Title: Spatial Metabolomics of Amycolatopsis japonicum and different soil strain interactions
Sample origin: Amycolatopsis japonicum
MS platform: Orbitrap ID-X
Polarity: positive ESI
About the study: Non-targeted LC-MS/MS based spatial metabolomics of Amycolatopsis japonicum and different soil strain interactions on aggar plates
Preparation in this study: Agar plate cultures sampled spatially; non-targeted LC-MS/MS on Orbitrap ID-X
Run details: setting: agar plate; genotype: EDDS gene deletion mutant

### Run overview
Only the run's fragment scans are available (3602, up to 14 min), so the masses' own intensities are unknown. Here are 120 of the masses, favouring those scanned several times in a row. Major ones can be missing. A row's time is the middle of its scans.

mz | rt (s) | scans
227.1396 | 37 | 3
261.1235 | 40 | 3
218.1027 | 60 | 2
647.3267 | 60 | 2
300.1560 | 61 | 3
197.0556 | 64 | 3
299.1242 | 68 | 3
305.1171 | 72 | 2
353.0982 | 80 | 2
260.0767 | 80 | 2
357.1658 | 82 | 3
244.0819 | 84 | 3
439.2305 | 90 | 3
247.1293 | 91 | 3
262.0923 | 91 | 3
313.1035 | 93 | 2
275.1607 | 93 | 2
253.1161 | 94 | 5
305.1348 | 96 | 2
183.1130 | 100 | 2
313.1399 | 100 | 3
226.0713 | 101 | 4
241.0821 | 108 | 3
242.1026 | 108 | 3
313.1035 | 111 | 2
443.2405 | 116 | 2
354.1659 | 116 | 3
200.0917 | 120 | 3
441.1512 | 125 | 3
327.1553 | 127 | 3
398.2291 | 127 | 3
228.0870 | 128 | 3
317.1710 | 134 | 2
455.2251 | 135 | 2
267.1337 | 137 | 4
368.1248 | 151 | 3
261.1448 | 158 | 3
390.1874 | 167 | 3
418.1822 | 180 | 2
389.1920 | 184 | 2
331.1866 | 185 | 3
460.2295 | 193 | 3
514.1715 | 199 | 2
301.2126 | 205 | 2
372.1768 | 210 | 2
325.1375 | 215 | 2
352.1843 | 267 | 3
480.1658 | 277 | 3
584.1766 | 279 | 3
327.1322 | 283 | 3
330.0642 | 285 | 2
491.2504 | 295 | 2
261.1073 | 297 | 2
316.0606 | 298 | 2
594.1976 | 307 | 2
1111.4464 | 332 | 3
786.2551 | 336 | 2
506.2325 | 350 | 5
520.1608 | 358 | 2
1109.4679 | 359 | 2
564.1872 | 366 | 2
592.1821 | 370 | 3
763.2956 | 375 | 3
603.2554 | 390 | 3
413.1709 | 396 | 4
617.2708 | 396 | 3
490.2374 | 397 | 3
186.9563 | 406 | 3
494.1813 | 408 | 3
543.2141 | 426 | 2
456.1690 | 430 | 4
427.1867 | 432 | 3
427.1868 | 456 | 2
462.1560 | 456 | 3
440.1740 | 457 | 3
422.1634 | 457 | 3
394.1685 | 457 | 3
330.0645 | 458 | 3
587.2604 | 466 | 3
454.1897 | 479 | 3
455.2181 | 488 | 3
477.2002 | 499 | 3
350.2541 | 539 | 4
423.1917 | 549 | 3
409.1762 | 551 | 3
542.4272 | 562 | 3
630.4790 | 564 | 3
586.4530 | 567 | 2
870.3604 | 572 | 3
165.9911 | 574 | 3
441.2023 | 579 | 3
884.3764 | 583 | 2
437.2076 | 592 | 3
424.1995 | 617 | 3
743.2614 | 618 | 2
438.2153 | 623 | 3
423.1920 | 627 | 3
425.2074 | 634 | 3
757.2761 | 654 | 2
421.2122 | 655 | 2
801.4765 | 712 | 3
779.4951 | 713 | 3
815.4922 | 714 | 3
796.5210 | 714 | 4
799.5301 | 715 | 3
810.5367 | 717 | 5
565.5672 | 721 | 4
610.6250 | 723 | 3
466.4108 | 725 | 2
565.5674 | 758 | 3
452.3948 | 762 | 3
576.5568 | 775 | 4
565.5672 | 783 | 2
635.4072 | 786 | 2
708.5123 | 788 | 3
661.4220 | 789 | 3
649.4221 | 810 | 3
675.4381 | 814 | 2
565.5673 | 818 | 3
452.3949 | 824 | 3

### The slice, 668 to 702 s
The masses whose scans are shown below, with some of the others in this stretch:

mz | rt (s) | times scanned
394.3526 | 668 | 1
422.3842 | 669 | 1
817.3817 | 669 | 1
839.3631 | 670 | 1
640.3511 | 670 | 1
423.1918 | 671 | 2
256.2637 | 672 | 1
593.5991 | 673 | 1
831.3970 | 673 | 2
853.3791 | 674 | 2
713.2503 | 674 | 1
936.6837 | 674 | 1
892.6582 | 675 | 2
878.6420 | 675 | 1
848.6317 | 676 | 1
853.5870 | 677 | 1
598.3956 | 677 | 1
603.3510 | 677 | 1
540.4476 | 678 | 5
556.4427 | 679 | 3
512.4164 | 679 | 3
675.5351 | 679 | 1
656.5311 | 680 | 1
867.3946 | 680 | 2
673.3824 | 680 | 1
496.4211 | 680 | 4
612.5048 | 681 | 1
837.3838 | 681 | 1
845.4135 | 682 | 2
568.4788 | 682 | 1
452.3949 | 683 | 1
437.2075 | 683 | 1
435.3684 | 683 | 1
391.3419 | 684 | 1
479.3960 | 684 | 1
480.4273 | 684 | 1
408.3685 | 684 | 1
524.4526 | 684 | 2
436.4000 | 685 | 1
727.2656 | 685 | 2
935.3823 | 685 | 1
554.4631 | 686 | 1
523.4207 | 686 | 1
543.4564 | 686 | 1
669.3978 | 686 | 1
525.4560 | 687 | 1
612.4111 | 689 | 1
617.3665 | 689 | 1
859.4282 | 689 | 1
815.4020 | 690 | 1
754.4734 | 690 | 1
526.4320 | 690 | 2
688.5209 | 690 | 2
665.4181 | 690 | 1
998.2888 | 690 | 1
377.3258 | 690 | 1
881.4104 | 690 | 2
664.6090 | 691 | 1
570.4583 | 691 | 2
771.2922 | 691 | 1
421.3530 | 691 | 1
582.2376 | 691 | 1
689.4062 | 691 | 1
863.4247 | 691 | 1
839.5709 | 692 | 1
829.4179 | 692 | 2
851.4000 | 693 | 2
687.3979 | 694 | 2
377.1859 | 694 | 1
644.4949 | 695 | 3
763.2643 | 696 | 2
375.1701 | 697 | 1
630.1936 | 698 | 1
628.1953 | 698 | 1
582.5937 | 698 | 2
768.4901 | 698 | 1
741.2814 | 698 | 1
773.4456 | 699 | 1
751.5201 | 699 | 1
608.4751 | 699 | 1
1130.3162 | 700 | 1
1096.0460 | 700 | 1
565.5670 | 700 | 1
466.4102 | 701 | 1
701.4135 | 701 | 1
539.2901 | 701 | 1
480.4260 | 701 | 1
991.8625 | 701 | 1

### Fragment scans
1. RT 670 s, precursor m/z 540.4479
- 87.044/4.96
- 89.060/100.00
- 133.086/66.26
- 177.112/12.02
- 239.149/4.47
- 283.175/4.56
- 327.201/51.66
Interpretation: [M+NH4]+ of C28H58O8; a weak lead is CCCCCCCCCCCCCCOCCOCCOCCOCCOCCOCCOCCO or something close to it.
Peaks:
- 327.201 = C14H31O8+
- 283.175 = C12H27O7+
- 239.149 = C10H23O6+
- 87.044 = C4H7O2+

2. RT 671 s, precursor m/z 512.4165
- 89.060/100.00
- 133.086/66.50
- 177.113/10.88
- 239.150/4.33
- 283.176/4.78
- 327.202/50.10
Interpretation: Ion C26H58NO8+, likely [M+NH4]+ of C26H54O8; structure open.
Peaks:
- 327.202 = C14H31O8+ (C12H27N lost)
- 283.176 = C12H27O7+
- 239.150 = C10H23O6+
- 177.113 = C8H17O4+
- 133.086 = C6H13O3+
- 89.060 = C4H9O2+

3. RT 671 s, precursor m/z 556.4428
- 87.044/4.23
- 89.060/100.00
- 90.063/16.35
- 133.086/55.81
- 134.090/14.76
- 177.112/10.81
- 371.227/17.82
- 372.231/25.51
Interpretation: [M+NH4]+ of C28H58O9; probably Octaethylene glycol monododecyl ether, CCCCCCCCCCCCOCCOCCOCCOCCOCCOCCOCCOCCO or a near isomer. Likely class: Organooxygen compounds.
Peaks:
- 371.227 = C16H35O9+ (C12H27N lost)
- 177.112 = C8H17O4+
- 133.086 = C6H13O3+
- 89.060 = C4H9O2+
- 87.044 = C4H7O2+

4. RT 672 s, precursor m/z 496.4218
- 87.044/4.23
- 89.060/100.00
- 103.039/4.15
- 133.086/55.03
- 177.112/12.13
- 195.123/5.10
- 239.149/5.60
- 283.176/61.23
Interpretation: Ion C26H58NO7+, likely [M+NH4]+ of C26H54O7; structure open.
Peaks:
- 283.176 = C12H27O7+
- 239.149 = C10H23O6+
- 195.123 = C8H19O5+
- 103.039 = C4H7O3+
- 87.044 = C4H7O2+

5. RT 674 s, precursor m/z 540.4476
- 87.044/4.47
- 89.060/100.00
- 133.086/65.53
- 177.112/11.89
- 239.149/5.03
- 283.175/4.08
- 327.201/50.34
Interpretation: [M+NH4]+ of C28H58O8; a weak lead is CCCCCCCCCCCCCCOCCOCCOCCOCCOCCOCCOCCO or something close to it.
Peaks:
- 327.201 = C14H31O8+
- 283.175 = C12H27O7+
- 239.149 = C10H23O6+
- 87.044 = C4H7O2+

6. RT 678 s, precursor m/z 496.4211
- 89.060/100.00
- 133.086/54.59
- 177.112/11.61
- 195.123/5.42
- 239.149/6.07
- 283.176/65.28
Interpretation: Ion C26H58NO7+, likely [M+NH4]+ of C26H54O7; structure open. Likely class: Organooxygen compounds.
Peaks:
- 283.176 = C12H27O7+
- 239.149 = C10H23O6+
- 195.123 = C8H19O5+

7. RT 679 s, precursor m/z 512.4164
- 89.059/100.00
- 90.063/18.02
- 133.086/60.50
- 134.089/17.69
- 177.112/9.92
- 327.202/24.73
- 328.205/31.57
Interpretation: Ion C26H58NO8+, likely [M+NH4]+ of C26H54O8; structure open. Likely class: Organooxygen compounds.
Peaks:
- 327.202 = C14H31O8+ (C12H27N lost)
- 177.112 = C8H17O4+
- 133.086 = C6H13O3+
- 89.059 = C4H9O2+

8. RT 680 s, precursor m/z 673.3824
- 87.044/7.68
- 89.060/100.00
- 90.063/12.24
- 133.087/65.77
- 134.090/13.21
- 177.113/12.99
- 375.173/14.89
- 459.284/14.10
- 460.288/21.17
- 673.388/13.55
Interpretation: Fragments with one fitting formula: 89.060 C4H9O2+, 87.044 C4H7O2+. Possible markers: 89.060 (polyethylene glycol unit).

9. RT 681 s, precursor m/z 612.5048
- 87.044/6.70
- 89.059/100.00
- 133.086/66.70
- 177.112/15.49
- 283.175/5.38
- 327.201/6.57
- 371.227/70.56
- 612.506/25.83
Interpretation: Ion C32H70NO9+, likely [M+NH4]+ of C32H66O9; structure open.
Peaks:
- 612.506 = precursor
- 371.227 = C16H35O9+
- 327.201 = C14H31O8+
- 283.175 = C12H27O7+
- 87.044 = C4H7O2+
Chance of each structure for C32H66O9 [M+NH4]+:
- CCCCCCCCCCCCCCCCOCCOCCOCCOCCOCCOCCOCCOCCO, p=49%
- CCCCCCCCCCCCCCC(C)OCCOCCOCCOCCOCCOCCOCCOCCO (in silico), p=3%
- none of these, p=48%

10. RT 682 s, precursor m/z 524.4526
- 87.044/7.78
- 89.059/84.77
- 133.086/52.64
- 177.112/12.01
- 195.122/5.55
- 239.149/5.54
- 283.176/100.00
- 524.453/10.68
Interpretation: Ion C28H62NO7+, likely [M+NH4]+ of C28H58O7; structure open.
Peaks:
- 524.453 = precursor
- 283.176 = C12H27O7+
- 239.149 = C10H23O6+
- 195.122 = C8H19O5+
- 87.044 = C4H7O2+
Chance of each structure for C28H58O7 [M+NH4]+:
- CCCCCCCCCCCCCCCCOCCOCCOCCOCCOCCOCCO, p=45%
- CCCCCCCCCCCCCCC(C)OCCOCCOCCOCCOCCOCCO (in silico), p=4%
- none of these, p=51%

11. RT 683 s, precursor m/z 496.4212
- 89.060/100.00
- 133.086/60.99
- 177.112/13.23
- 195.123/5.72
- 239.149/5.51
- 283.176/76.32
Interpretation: Ion C26H58NO7+, likely [M+NH4]+ of C26H54O7; structure open.
Peaks:
- 283.176 = C12H27O7+
- 239.149 = C10H23O6+
- 195.123 = C8H19O5+

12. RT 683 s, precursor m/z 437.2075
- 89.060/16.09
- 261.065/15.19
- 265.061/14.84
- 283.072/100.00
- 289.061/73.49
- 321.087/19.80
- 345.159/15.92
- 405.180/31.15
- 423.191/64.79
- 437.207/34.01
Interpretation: [M+H]+ of C25H28N2O5; a weak lead is COC(=O)c1cccc2nc3c(C(=O)C(CCCCC(C)C)C(=O)OC)cccc3nc12 or something close to it.
Peaks:
- 437.207 = precursor
- 423.191 = C24H27N2O5+ (CH2 lost)
- 405.180 = C24H25N2O4+ (CH4O lost)
- 345.159 = C22H21N2O2+ (C3H8O3 lost)
- 321.087 = C18H13N2O4+ (C7H16O lost)
- 283.072 = C15H11N2O4+ (C10H18O lost)
- 265.061 = C15H9N2O3+ (C10H20O2 lost)
- 261.065 = C16H9N2O2+ (C9H20O3 lost)
Chance of each structure for C25H28N2O5 [M+H]+:
- COC(=O)c1cccc2nc3c(C(=O)C(CCCCC(C)C)C(=O)OC)cccc3nc12, p=5%
- Oxo-streptophenazine G, CCC(C)CCCC(C(=O)OC)C(=O)c1cccc2nc3c(C(=O)OC)cccc3nc12, p=5%
- none of these, p=90%

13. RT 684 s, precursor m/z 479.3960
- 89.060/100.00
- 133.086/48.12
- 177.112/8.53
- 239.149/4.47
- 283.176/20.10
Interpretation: Ion C26H55O7+, likely [M+H]+ of C26H54O7; structure open.
Peaks:
- 239.149 = C10H23O6+
Chance of each structure for C26H54O7 [M+H]+:
- 3,6,9,12,15,18-Hexaoxadotriacontan-1-ol, CCCCCCCCCCCCCCOCCOCCOCCOCCOCCOCCO, p=29%
- CCCCCCCCCCCCC(C)OCCOCCOCCOCCOCCOCCO (in silico), p=5%
- none of these, p=66%

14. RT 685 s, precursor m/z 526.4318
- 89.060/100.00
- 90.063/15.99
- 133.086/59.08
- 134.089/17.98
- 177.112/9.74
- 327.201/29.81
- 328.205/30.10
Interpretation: Ion C27H60NO8+, likely [M+NH4]+ of C27H56O8; structure open.
Peaks:
- 327.201 = C14H31O8+ (C13H29N lost)
Chance of each structure for C27H56O8 [M+NH4]+:
- CCCCCCCCCCCCCOCCOCCOCCOCCOCCOCCOCCO, p=18%
- CCCCCCCCCCCC(C)OCCOCCOCCOCCOCCOCCOCCO (in silico), p=6%
- none of these, p=76%

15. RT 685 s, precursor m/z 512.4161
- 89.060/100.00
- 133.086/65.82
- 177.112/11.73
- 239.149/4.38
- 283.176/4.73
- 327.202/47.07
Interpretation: Ion C26H58NO8+, likely [M+NH4]+ of C26H54O8; structure open. Likely class: Organooxygen compounds.
Peaks:
- 327.202 = C14H31O8+ (C12H27N lost)
- 283.176 = C12H27O7+
- 239.149 = C10H23O6+
- 177.112 = C8H17O4+
- 133.086 = C6H13O3+
- 89.060 = C4H9O2+

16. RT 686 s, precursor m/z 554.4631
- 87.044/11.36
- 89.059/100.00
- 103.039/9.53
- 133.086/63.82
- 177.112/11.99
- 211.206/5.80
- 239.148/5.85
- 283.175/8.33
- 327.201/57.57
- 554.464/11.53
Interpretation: Ion C29H64NO8+, likely [M+NH4]+ of C29H60O8; structure open.
Peaks:
- 554.464 = precursor
- 327.201 = C14H31O8+
- 283.175 = C12H27O7+
- 239.148 = C10H23O6+
- 211.206 = C14H27O+
- 103.039 = C4H7O3+
- 87.044 = C4H7O2+
Chance of each structure for C29H60O8 [M+NH4]+:
- CCCCCCCCCCCCCCCOCCOCCOCCOCCOCCOCCOCCO, p=24%
- CCCCCCCCCCCCCC(C)OCCOCCOCCOCCOCCOCCOCCO (in silico), p=6%
- none of these, p=70%

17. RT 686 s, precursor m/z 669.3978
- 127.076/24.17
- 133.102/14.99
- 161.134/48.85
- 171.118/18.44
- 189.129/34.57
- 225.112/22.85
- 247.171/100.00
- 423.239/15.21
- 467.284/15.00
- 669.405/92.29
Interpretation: No annotation.

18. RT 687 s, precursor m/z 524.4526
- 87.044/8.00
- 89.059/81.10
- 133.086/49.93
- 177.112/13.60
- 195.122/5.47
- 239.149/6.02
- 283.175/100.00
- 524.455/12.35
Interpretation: Ion C28H62NO7+, likely [M+NH4]+ of C28H58O7; structure open.
Peaks:
- 524.455 = precursor
- 283.175 = C12H27O7+
- 239.149 = C10H23O6+
- 195.122 = C8H19O5+
- 87.044 = C4H7O2+
Chance of each structure for C28H58O7 [M+NH4]+:
- CCCCCCCCCCCCCCCCOCCOCCOCCOCCOCCOCCO, p=45%
- CCCCCCCCCCCCCCC(C)OCCOCCOCCOCCOCCOCCO (in silico), p=4%
- none of these, p=51%

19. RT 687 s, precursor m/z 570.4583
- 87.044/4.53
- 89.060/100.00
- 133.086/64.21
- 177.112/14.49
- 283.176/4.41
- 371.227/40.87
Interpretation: Ion C29H64NO9+, likely [M+NH4]+ of C29H60O9; structure open.
Peaks:
- 371.227 = C16H35O9+ (C13H29N lost)
- 283.176 = C12H27O7+
- 177.112 = C8H17O4+
- 133.086 = C6H13O3+
- 89.060 = C4H9O2+
- 87.044 = C4H7O2+
Chance of each structure for C29H60O9 [M+NH4]+:
- CCCCCCCCCCCC(C)OCCOCCOCCOCCOCCOCCOCCOCCO, p=26%
- CCCCCCCCCCCCCOCCOCCOCCOCCOCCOCCOCCOCCO, p=14%
- CCCCCCCCCCC(CC)OCCOCCOCCOCCOCCOCCOCCOCCO (in silico), p=4%
- CCCCCCC(CCCCCC)OCCOCCOCCOCCOCCOCCOCCOCCO (in silico), p=3%
- none of these, p=53%

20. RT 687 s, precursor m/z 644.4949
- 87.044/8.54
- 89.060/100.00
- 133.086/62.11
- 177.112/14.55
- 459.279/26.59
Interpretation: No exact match. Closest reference: Polidocanol, CCCCCCCCCCCCOCCOCCOCCOCCOCCOCCOCCOCCOCCO ([M+NH4]+ 600.4681), shifted by +44.0262 (+C2H4O). 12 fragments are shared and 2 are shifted. That gives C32H66O11 ([M+NH4]+). The formula is firmer than the structure.
Peaks:
- 459.279 = C20H43O11+ (C12H27N lost)
- 177.112 = C8H17O4+
- 133.086 = C6H13O3+
- 89.060 = C4H9O2+
- 87.044 = C4H7O2+

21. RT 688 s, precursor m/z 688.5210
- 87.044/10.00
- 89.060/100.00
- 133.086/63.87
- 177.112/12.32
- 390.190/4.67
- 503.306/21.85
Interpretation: Ion C34H74NO12+, likely [M+NH4]+ of C34H70O12; structure open. Likely class: Organooxygen compounds.
Peaks:
- 503.306 = C22H47O12+ (C12H27N lost)
- 177.112 = C8H17O4+
- 133.086 = C6H13O3+
- 89.060 = C4H9O2+
- 87.044 = C4H7O2+
Chance of each structure for C34H70O12 [M+NH4]+:
- CCCCCCCCCCCCOCCOCCOCCOCCOCCOCCOCCOCCOCCOCCOCCO, p=36%
- CCCCCCCCCCC(C)OCCOCCOCCOCCOCCOCCOCCOCCOCCOCCOCCO (in silico), p=4%
- none of these, p=60%

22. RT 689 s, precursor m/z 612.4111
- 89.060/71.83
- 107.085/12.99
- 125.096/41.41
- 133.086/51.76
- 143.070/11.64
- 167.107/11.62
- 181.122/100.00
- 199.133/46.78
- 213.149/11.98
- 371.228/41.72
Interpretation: Ion C33H58NO9+, likely [M+NH4]+ of C33H54O9; structure open.
Peaks:
- 371.228 = C16H35O9+
- 213.149 = C12H21O3+
- 199.133 = C11H19O3+
- 181.122 = C11H17O2+
- 167.107 = C10H15O2+
- 143.070 = C7H11O3+
- 125.096 = C8H13O+
- 107.085 = C8H11+

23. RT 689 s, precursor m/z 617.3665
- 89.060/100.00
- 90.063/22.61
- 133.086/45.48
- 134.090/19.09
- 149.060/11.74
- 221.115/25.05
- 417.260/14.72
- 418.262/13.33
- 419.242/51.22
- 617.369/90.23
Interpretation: Appears at about the same time as scan 22, and together they fit one molecule, C33H54O9, as [M+NH4]+ there and [M+Na]+ here. So this ion is probably C33H54NaO9+.
Peaks:
- 617.369 = precursor
- 417.260 = C23H38NaO5+
- 221.115 = C11H18NaO3+
- 149.060 = C9H9O2+

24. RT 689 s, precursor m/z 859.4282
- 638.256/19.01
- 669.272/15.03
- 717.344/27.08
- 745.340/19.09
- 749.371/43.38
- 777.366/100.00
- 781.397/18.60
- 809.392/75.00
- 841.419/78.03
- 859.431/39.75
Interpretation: Neutral losses: H2O to 841.419.

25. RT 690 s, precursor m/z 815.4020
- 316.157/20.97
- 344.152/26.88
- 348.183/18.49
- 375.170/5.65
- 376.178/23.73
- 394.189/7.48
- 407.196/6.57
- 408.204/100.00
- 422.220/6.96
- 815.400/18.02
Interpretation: Ion formula probably C48H55N4O8+.
Peaks:
- 815.400 = precursor
- 408.204 = C24H28N2O4+•
- 407.196 = C24H27N2O4+
- 376.178 = C23H24N2O3+•
- 375.170 = C23H23N2O3+
- 348.183 = C22H24N2O2+•
- 344.152 = C22H20N2O2+•
- 316.157 = C21H20N2O+•

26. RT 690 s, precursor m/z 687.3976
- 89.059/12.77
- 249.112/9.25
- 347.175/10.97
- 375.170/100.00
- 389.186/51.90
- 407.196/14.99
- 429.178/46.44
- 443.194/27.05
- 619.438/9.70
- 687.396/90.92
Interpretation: Fragments with one fitting formula: 89.059 C4H9O2+.

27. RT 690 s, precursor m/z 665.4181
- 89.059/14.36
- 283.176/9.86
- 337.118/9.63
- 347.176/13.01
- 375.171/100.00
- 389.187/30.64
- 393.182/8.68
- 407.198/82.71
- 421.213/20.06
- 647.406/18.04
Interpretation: Neutral losses: H2O to 647.406. Fragments with one fitting formula: 89.059 C4H9O2+.

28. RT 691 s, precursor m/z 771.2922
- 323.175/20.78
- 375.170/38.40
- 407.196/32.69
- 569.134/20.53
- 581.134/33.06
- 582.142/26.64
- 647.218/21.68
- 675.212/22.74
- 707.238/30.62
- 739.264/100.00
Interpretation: Neutral losses: CH4O to 739.264.

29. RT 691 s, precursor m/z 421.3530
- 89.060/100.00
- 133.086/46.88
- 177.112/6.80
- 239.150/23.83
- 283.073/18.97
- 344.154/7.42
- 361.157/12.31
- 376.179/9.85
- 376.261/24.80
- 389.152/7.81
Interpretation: Ion formula probably C23H49O6+. Another ion of the same compound would help confirm this.
Peaks:
- 239.150 = C10H23O6+ (C13H26 lost)

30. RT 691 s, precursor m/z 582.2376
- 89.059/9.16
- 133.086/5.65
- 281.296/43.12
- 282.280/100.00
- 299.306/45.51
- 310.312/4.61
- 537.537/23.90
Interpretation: Fragments with one fitting formula: 133.086 C6H13O3+, 89.059 C4H9O2+.

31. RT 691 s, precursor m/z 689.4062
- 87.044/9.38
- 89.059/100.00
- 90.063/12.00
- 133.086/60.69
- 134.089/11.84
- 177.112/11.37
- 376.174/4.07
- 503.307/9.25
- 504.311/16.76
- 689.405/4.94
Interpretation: Fragments with one fitting formula: 133.086 C6H13O3+, 89.059 C4H9O2+, 87.044 C4H7O2+. Possible markers: 133.086 (polyethylene glycol unit), 89.059 (polyethylene glycol unit).

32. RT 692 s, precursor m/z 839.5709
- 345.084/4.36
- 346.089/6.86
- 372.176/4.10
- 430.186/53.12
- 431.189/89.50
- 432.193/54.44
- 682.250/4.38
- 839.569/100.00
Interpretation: Ion formula probably C41H84NaO15+. Another ion of the same compound would help confirm this.

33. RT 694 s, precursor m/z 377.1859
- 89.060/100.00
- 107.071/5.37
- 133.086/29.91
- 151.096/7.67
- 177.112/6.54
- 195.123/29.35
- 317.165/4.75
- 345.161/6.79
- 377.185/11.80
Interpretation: Ranked ion formulas (unconfirmed): C15H29N4O5S+ 0.14. Fragments with one fitting formula: 133.086 C6H13O3+, 107.071 C4H11O3+, 89.060 C4H9O2+. Possible markers: 133.086 (polyethylene glycol unit), 89.060 (polyethylene glycol unit).

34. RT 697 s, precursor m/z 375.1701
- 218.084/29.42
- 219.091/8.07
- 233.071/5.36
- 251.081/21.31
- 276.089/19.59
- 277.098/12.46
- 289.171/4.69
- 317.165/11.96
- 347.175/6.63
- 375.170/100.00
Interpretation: Ion C23H23N2O3+, likely [M+H]+ of C23H22N2O3; structure open.
Peaks:
- 375.170 = precursor
- 347.175 = C22H23N2O2+ (CO lost)
- 317.165 = C21H21N2O+ (C2H2O2 lost)
- 277.098 = C17H13N2O2+ (C6H10O lost)
- 276.089 = C17H12N2O2+•
- 251.081 = C15H11N2O2+ (C8H12O lost)
- 233.071 = C15H9N2O+ (C8H14O2 lost)
- 219.091 = C15H11N2+ (C8H12O3 lost)
- 218.084 = C15H10N2+•

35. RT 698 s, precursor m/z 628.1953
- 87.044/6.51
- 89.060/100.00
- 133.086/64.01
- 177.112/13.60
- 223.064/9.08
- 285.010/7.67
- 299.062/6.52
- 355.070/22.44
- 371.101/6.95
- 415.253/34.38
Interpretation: Likely siloxane background ion. A better scan would help confirm this.

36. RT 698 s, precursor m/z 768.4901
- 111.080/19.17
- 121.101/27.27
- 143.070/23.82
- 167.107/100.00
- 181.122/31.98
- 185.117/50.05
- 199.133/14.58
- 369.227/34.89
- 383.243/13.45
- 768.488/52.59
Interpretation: [M+NH4]+ of Monactin (C41H66O12); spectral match. CCC1CC2CCC(O2)C(C)C(=O)OC(C)CC2CCC(O2)C(C)C(=O)OC(C)CC2CCC(O2)C(C)C(=O)OC(C)CC2CCC(O2)C(C)C(=O)O1.
Peaks:
- 768.488 = precursor
- 383.243 = C21H35O6+
- 369.227 = C20H33O6+
- 199.133 = C11H19O3+
- 185.117 = C10H17O3+
- 181.122 = C11H17O2+
- 167.107 = C10H15O2+
- 143.070 = C7H11O3+
- 121.101 = C9H13+
- 111.080 = C7H11O+

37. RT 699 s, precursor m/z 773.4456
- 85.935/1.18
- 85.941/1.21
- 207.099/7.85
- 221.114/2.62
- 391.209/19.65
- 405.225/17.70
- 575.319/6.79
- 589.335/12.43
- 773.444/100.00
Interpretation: Comes out with scan 36, and the two masses fit one molecule, C41H66O12, as [M+NH4]+ there and [M+Na]+ here. [M+Na]+ of Monactin (C41H66O12); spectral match. CCC1CC2CCC(O2)C(C)C(=O)OC(C)CC2CCC(O2)C(C)C(=O)OC(C)CC2CCC(O2)C(C)C(=O)OC(C)CC2CCC(O2)C(C)C(=O)O1.
Peaks:
- 773.444 = precursor
- 575.319 = C30H48NaO9+ (C11H18O3 lost)
- 405.225 = C21H34NaO6+
- 391.209 = C20H32NaO6+
- 221.114 = C11H18NaO3+
- 207.099 = C10H16NaO3+

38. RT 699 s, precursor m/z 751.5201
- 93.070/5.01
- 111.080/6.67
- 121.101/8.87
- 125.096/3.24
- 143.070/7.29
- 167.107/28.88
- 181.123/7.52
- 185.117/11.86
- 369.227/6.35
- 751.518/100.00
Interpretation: Ranked ion formulas (unconfirmed): C39H75O13+ 0.68. Top candidate: [M+H]+ of C39H74O13. Assuming C39H75O13+: peaks explained: 369.227 C20H33O6+, 185.117 C10H17O3+, 181.123 C11H17O2+, 167.107 C10H15O2+, 143.070 C7H11O3+, 125.096 C8H13O+, 121.101 C9H13+, 111.080 C7H11O+, 93.070 C7H9+.

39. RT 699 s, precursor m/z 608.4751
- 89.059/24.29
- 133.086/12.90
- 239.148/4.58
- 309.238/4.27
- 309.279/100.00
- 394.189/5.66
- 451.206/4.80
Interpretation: Ion C32H66NO9+, likely [M+NH4]+ of C32H62O9; structure open. Likely class: Fatty Acyls.
Peaks:
- 309.279 = C20H37O2+
- 239.148 = C10H23O6+
Chance of each structure for C32H62O9 [M+NH4]+:
- CCCCCCCCC=CCCCCCCCC(=O)OCCOCCOCCOCCOCCOCCOCCO (in silico), p=21%
- none of these, p=79%

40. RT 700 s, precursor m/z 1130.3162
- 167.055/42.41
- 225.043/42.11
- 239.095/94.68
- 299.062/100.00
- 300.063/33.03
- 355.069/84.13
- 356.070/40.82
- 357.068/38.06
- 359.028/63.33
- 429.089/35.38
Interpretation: Likely siloxane background ion.

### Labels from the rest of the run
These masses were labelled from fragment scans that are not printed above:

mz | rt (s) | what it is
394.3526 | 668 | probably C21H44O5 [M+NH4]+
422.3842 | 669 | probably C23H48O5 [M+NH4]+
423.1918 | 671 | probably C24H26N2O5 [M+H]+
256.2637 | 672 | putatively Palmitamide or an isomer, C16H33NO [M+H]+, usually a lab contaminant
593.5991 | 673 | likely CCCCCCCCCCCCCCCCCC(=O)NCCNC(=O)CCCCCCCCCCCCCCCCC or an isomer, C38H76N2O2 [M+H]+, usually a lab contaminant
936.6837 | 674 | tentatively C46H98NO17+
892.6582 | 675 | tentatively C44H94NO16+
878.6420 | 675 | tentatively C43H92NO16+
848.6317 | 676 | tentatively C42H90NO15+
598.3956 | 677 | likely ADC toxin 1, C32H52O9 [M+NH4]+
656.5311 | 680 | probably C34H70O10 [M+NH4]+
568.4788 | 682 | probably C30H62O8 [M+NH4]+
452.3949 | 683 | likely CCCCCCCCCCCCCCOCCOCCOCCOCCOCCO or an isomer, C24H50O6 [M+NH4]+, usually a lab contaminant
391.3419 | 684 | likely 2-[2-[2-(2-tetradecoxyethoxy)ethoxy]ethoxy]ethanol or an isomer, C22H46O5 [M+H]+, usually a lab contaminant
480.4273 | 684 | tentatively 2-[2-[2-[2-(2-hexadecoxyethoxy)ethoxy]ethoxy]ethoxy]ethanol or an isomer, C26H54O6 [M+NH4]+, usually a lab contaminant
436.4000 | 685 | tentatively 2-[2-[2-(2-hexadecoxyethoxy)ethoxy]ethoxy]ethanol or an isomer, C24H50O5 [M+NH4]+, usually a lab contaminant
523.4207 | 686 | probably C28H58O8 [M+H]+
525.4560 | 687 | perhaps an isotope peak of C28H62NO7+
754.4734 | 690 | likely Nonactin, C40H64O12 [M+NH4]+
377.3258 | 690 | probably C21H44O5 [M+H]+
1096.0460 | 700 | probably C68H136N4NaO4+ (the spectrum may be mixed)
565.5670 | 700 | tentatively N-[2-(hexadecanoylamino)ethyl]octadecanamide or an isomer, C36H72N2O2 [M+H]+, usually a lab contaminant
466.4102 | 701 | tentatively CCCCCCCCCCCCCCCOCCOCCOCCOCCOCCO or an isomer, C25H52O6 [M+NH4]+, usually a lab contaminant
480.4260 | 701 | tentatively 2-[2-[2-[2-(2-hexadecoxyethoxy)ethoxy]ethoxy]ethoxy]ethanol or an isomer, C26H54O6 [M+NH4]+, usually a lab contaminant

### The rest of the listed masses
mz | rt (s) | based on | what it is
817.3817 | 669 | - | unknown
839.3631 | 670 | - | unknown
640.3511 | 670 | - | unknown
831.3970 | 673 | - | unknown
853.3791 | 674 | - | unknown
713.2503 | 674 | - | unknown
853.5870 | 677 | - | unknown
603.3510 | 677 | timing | probably [M+Na]+ of the molecule that gives 598.3956 (likely ADC toxin 1)
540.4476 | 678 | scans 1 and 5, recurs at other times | tentatively CCCCCCCCCCCCCCOCCOCCOCCOCCOCCOCCOCCO or an isomer, C28H58O8 [M+NH4]+, usually a lab contaminant (perhaps background, or a peak's tail)
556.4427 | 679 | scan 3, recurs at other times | likely Octaethylene glycol monododecyl ether or an isomer, C28H58O9 [M+NH4]+, usually a lab contaminant (perhaps background, or a peak's tail)
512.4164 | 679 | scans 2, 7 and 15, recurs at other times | probably C26H54O8 [M+NH4]+ (perhaps background, or a peak's tail)
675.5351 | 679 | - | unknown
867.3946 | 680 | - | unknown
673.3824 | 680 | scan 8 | unknown
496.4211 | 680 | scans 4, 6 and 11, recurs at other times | probably C26H54O7 [M+NH4]+ (perhaps background, or a peak's tail)
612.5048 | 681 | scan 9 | probably C32H66O9 [M+NH4]+
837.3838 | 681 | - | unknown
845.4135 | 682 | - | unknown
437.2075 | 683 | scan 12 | tentatively COC(=O)c1cccc2nc3c(C(=O)C(CCCCC(C)C)C(=O)OC)cccc3nc12 or an isomer, C25H28N2O5 [M+H]+
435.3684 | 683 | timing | probably [M+H]+ of the molecule that gives 452.3949 (likely CCCCCCCCCCCCCCOCCOCCOCCOCCOCCO or an isomer), usually a lab contaminant
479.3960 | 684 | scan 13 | probably C26H54O7 [M+H]+
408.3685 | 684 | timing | probably [M+NH4]+ of the molecule that gives 391.3419 (C22H46O5), usually a lab contaminant
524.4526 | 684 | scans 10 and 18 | probably C28H58O7 [M+NH4]+
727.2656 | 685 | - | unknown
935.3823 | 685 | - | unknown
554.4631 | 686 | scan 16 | probably C29H60O8 [M+NH4]+
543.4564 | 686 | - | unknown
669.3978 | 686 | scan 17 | unknown
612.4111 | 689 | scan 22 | probably C33H54O9 [M+NH4]+
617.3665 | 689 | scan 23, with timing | probably [M+Na]+ of the molecule that gives 612.4111 (C33H54O9)
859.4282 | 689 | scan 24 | unknown
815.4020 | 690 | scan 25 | tentatively C48H55N4O8+
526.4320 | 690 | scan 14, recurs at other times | probably C27H56O8 [M+NH4]+ (perhaps background, or a peak's tail)
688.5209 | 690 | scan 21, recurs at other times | probably C34H70O12 [M+NH4]+ (perhaps background, or a peak's tail)
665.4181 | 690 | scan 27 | unknown
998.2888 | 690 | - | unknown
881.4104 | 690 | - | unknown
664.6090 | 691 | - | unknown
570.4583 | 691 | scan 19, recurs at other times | probably C29H60O9 [M+NH4]+ (perhaps background, or a peak's tail)
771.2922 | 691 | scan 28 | unknown
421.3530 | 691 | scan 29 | tentatively C23H49O6+
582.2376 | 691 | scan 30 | unknown
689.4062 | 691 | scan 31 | unknown
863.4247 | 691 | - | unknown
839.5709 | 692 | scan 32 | tentatively C41H84NaO15+
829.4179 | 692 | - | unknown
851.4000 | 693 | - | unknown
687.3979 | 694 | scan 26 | unknown
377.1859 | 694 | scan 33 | unknown
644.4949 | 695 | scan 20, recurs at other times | probably C32H66O11 [M+NH4]+ (perhaps background, or a peak's tail)
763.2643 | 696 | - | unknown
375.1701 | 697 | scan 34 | probably C23H22N2O3 [M+H]+
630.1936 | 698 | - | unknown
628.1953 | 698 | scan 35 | probably a siloxane background ion
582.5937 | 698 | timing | probably [M+NH4]+ of the molecule that gives 565.5670 (tentatively N-[2-(hexadecanoylamino)ethyl]octadecanamide or an isomer), usually a lab contaminant
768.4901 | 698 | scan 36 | putatively Monactin, C41H66O12 [M+NH4]+
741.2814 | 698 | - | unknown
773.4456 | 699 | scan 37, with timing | probably [M+Na]+ of the molecule that gives 768.4901 (putatively Monactin)
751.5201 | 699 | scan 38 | unknown
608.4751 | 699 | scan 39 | probably C32H62O9 [M+NH4]+
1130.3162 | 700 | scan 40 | probably a siloxane background ion
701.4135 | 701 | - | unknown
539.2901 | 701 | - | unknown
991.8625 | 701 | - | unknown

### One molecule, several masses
- At 677 s, 2 masses probably come from one molecule, likely ADC toxin 1 (C32H52O9): 598.3956 [M+NH4]+ and 603.3510 [M+Na]+.
- At 683 s, 2 masses probably come from one molecule, likely CCCCCCCCCCCCCCOCCOCCOCCOCCOCCO or an isomer (C24H50O6), usually a lab contaminant: 452.3949 [M+NH4]+ and 435.3684 [M+H]+.
- At 684 s, 2 masses probably come from one molecule, likely 2-[2-[2-(2-tetradecoxyethoxy)ethoxy]ethoxy]ethanol or an isomer (C22H46O5), usually a lab contaminant: 391.3419 [M+H]+ and 408.3685 [M+NH4]+.
- At 689 s, 2 masses probably come from one molecule, C33H54O9: 612.4111 [M+NH4]+ and 617.3665 [M+Na]+.
- At 698 s, 2 masses probably come from one molecule, putatively Monactin (C41H66O12): 768.4901 [M+NH4]+ and 773.4456 [M+Na]+.
- At 700 s, 2 masses probably come from one molecule, tentatively N-[2-(hexadecanoylamino)ethyl]octadecanamide or an isomer (C36H72N2O2), usually a lab contaminant: 565.5670 [M+H]+ and 582.5937 [M+NH4]+.